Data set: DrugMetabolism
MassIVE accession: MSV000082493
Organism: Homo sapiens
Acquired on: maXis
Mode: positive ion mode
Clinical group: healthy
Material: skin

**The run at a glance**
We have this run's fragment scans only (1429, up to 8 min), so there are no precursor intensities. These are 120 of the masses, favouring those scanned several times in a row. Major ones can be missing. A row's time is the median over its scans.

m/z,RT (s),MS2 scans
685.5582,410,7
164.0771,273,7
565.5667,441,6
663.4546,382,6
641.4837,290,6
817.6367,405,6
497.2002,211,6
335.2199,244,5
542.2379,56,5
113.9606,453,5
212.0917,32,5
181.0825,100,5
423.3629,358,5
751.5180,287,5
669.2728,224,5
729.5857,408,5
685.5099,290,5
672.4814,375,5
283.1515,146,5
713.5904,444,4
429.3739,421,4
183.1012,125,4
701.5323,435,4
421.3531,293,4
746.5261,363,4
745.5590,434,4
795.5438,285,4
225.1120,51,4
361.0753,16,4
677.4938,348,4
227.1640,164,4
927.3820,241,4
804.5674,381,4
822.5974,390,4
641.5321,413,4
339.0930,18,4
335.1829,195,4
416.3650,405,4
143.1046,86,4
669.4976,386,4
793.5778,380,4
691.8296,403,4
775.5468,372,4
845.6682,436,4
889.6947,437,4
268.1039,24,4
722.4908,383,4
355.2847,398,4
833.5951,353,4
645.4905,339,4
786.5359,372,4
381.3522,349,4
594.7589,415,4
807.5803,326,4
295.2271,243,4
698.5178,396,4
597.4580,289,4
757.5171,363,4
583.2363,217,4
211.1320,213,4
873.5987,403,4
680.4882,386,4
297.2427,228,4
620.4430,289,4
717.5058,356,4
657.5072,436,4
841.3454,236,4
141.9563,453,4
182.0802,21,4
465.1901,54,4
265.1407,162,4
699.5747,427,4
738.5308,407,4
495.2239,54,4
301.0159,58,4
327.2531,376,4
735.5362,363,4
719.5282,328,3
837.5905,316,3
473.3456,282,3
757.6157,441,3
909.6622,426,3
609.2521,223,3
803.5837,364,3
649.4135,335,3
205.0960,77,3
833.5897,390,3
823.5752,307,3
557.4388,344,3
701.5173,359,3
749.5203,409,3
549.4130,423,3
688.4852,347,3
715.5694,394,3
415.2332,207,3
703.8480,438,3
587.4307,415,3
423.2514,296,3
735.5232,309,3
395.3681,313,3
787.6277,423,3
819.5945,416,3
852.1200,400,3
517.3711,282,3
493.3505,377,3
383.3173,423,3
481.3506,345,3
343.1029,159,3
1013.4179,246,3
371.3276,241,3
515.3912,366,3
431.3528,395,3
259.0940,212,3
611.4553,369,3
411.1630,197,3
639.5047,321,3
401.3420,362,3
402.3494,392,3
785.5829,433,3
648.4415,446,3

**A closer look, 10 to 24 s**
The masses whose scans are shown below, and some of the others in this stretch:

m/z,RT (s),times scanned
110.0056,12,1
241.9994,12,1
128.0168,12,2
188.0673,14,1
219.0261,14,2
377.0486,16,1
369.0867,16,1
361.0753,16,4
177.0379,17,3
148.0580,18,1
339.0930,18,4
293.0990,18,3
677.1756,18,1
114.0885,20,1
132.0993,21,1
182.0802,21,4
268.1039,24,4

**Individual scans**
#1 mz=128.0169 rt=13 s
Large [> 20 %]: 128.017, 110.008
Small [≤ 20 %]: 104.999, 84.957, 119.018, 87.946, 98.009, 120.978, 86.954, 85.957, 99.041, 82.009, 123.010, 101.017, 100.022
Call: Mass differences fit CO to 100.022. Composition C5H6NOS+; not identified further. A better scan would help confirm this.

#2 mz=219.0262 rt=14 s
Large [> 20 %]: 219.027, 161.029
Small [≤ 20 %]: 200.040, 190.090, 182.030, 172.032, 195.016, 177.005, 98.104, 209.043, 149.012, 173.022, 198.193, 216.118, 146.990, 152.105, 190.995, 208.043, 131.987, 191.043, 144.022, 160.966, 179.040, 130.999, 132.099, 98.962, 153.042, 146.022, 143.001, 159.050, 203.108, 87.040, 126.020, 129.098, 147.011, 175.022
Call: Mass differences fit C2H4 to 190.995, CH2O2 to 173.022.

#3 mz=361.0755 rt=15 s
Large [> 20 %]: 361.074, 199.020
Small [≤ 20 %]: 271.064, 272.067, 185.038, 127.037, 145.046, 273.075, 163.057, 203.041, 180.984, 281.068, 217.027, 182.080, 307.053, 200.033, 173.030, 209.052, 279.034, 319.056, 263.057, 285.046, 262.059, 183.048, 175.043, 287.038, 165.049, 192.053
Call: Mass differences fit C6H10O5 to 199.020. [M+Na]+ of C12H18O11; a weak lead is ascorbyl glucoside, O=C1OC(C(O)CO)C(O)=C1OC1OC(CO)C(O)C(O)C1O or something close to it.

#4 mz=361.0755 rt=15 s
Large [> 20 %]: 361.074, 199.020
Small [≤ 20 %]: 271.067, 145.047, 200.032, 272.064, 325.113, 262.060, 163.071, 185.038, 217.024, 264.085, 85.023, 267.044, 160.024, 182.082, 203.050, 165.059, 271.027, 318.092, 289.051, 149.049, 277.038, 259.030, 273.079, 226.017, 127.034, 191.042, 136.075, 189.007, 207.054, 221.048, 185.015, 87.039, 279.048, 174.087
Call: Mass differences fit C6H10O5 to 199.020. [M+Na]+ of C12H18O11; a weak lead is ascorbyl glucoside, O=C1OC(C(O)CO)C(O)=C1OC1OC(CO)C(O)C(O)C1O or something close to it.

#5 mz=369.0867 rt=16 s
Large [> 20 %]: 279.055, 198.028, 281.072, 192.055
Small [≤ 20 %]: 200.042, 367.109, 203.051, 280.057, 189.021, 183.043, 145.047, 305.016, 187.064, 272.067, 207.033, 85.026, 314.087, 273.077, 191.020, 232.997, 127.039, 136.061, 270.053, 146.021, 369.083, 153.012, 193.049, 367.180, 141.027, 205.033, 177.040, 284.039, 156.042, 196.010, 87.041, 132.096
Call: Mass differences fit C6H12O6 to 189.021. Candidate ion formulas, none certain: C14H17N4O6S+, score 0.25.

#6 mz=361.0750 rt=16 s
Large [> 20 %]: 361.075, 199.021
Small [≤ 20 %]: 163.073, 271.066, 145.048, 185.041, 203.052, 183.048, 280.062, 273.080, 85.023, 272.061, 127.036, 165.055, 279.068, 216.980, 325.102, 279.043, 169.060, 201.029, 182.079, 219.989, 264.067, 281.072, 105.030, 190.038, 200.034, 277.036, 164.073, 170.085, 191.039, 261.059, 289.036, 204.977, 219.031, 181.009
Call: Mass differences fit C6H10O5 to 199.021. [M+Na]+ of C12H18O11; a weak lead is ascorbyl glucoside, O=C1OC(C(O)CO)C(O)=C1OC1OC(CO)C(O)C(O)C1O or something close to it. A better scan would help confirm this.

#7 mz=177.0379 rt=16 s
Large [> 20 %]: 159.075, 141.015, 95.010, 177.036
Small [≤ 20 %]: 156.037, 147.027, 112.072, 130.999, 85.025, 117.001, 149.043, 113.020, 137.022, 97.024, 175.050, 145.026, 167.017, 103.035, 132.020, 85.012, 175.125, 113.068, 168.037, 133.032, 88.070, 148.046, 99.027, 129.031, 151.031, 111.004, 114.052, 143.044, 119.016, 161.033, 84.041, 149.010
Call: Mass differences fit CO to 149.043, CH2O to 147.027, 2 H2O to 141.015. Composition C6H9O6+; not identified further. A better scan would help confirm this. Some main peaks are unassigned, so the spectrum may be mixed.

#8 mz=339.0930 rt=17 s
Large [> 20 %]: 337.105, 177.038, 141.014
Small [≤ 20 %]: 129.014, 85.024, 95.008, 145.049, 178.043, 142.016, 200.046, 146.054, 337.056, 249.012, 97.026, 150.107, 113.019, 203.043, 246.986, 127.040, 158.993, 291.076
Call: Comes out with scan 3, and together they fit one molecule, C12H18O11, as [M+Na]+ there and [M+H]+ here. So this ion is probably C12H19O11+.

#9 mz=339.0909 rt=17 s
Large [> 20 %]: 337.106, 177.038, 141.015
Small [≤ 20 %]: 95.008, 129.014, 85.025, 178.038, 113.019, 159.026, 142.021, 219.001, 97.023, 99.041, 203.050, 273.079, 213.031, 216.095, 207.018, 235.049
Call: Elutes with scan 3, and together they fit one molecule, C12H18O11, as [M+Na]+ there and [M+H]+ here. That would make the ion C12H19O11+.

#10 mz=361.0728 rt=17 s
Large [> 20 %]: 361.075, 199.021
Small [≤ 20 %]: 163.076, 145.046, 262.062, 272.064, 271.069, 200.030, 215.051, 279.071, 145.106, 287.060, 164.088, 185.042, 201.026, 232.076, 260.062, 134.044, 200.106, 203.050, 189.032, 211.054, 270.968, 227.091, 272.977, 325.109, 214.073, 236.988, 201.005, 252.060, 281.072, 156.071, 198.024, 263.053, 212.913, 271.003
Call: Mass differences fit C6H10O5 to 199.021. [M+Na]+ of C12H18O11; a weak lead is ascorbyl glucoside, O=C1OC(C(O)CO)C(O)=C1OC1OC(CO)C(O)C(O)C1O or something close to it.

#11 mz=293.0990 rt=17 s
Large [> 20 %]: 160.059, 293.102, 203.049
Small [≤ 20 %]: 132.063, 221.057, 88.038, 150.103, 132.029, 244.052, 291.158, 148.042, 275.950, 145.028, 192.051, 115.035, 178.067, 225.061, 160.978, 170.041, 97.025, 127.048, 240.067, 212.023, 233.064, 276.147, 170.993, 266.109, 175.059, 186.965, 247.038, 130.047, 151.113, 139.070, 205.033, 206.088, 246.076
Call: Fragment formulas: 221.057 C10H9N2O4+, 203.049 C3H11N2O8+, 160.059 C6H10NO4+, 145.028 C9H5O2+, 132.029 C4H6NO4+, 88.038 C3H6NO2+. [M+H]+ of C10H16N2O8; best candidate, uncertain: EDTA, O=C(O)CN(CCN(CC(=O)O)CC(=O)O)CC(=O)O.
Chance of each structure for C10H16N2O8 [M+H]+: 0.58 EDTA, O=C(O)CN(CCN(CC(=O)O)CC(=O)O)CC(=O)O; 0.03 O=COCN(CCN(CC(=O)O)CC(=O)O)COC=O; 0.39 none of these

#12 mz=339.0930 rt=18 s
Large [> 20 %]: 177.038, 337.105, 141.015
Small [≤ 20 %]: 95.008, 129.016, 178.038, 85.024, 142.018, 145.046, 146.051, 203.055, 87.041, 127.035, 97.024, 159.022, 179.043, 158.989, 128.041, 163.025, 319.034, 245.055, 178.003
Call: Appears at about the same time as scan 3, and together they fit one molecule, C12H18O11, as [M+Na]+ there and [M+H]+ here. The ion is then C12H19O11+.

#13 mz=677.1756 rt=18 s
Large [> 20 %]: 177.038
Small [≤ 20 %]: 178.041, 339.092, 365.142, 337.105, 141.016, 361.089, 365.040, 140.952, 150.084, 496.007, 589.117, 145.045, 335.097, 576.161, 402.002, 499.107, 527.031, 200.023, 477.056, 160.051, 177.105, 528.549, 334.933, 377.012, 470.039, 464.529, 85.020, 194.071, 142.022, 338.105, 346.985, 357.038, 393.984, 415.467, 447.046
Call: Assigned ions: 365.142 C15H25O10+, 339.092 C12H19O11+, 337.105 C20H17O5+, 177.038 C6H9O6+. Tentative composition C24H37O22+.

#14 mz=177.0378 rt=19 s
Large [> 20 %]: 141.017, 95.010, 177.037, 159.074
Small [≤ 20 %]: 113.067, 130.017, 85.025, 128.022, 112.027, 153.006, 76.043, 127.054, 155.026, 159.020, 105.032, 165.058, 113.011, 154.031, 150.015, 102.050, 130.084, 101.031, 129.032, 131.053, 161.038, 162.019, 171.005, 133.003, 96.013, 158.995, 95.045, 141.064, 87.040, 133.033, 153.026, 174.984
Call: Mass differences fit 2 H2O to 141.017. Composition C6H9O6+; not identified further. A better scan would help confirm this. Some main peaks are unassigned, so the spectrum may be mixed.

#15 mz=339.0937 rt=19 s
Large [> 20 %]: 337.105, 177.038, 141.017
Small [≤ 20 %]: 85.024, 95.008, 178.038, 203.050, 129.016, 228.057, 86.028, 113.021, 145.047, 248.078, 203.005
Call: Comes out with scan 3, and together they fit one molecule, C12H18O11, as [M+Na]+ there and [M+H]+ here. So this ion is probably C12H19O11+.

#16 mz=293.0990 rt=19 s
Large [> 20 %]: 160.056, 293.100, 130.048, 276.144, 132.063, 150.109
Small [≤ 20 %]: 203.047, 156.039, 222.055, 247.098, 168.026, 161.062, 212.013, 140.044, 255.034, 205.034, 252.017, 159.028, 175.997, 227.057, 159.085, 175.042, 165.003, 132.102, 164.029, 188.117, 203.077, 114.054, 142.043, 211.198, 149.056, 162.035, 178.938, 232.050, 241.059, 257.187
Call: Tentative composition C10H17N2O8+.

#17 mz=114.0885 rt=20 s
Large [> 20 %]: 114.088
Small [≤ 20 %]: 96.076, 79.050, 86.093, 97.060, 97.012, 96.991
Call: Mass differences fit H2O to 96.076, CO to 86.093.

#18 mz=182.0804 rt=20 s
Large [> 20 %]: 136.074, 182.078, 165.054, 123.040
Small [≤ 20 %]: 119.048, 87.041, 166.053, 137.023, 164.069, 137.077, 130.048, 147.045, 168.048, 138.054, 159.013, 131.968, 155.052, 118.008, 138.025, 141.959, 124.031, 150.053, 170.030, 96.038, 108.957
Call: Mass differences fit NH3 to 165.054, CH2O2 to 136.074. Candidate ion formulas, none certain: C9H12NO3+, score 0.94. The first would be C9H11NO3 as [M+H]+. Assuming C9H12NO3+: fragment formulas: 165.054 C9H9O3+, 136.074 C8H10NO+, 119.048 C8H7O+. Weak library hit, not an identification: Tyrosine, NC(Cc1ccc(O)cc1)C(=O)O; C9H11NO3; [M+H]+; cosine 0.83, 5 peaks.

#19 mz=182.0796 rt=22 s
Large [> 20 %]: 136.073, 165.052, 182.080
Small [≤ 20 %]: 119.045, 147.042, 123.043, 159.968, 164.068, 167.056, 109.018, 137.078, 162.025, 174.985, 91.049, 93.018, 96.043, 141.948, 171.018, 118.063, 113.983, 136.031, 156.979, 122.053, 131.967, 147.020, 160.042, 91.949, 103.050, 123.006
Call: Mass differences fit NH3 to 165.052, H2O + NH3 to 147.042, CH2O2 to 136.073. Best structure, with high confidence: Tyrosine, NC(Cc1ccc(O)cc1)C(=O)O (C9H11NO3, [M+H]+). A better scan would help confirm this.
Chance of each structure for C9H11NO3 [M+H]+: 0.91 Tyrosine, NC(Cc1ccc(O)cc1)C(=O)O; 0.09 none of these

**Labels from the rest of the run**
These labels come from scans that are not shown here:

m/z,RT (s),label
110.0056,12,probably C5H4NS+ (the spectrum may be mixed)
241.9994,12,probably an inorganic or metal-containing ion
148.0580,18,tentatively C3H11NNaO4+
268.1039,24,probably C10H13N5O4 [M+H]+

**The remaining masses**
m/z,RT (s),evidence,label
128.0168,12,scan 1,probably C5H6NOS+
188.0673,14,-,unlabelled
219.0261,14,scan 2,unlabelled
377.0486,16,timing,probably [M+K]+ of the molecule that gives 361.0753 (tentatively ascorbyl glucoside or an isomer)
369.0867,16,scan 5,unlabelled
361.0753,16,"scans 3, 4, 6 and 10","tentatively ascorbyl glucoside or an isomer, C12H18O11 [M+Na]+"
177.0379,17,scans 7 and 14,probably C6H9O6+ (the spectrum may be mixed)
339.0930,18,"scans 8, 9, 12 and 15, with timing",probably [M+H]+ of the molecule that gives 361.0753 (tentatively ascorbyl glucoside or an isomer)
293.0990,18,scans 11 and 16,"tentatively EDTA, C10H16N2O8 [M+H]+, usually a lab contaminant"
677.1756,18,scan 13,tentatively C24H37O22+
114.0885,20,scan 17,unlabelled
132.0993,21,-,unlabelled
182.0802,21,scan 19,"likely Tyrosine, C9H11NO3 [M+H]+"

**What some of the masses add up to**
- At 16 s, 3 masses probably come from one molecule, tentatively ascorbyl glucoside or an isomer (C12H18O11): 361.0753 [M+Na]+, 339.0930 [M+H]+ and 377.0486 [M+K]+.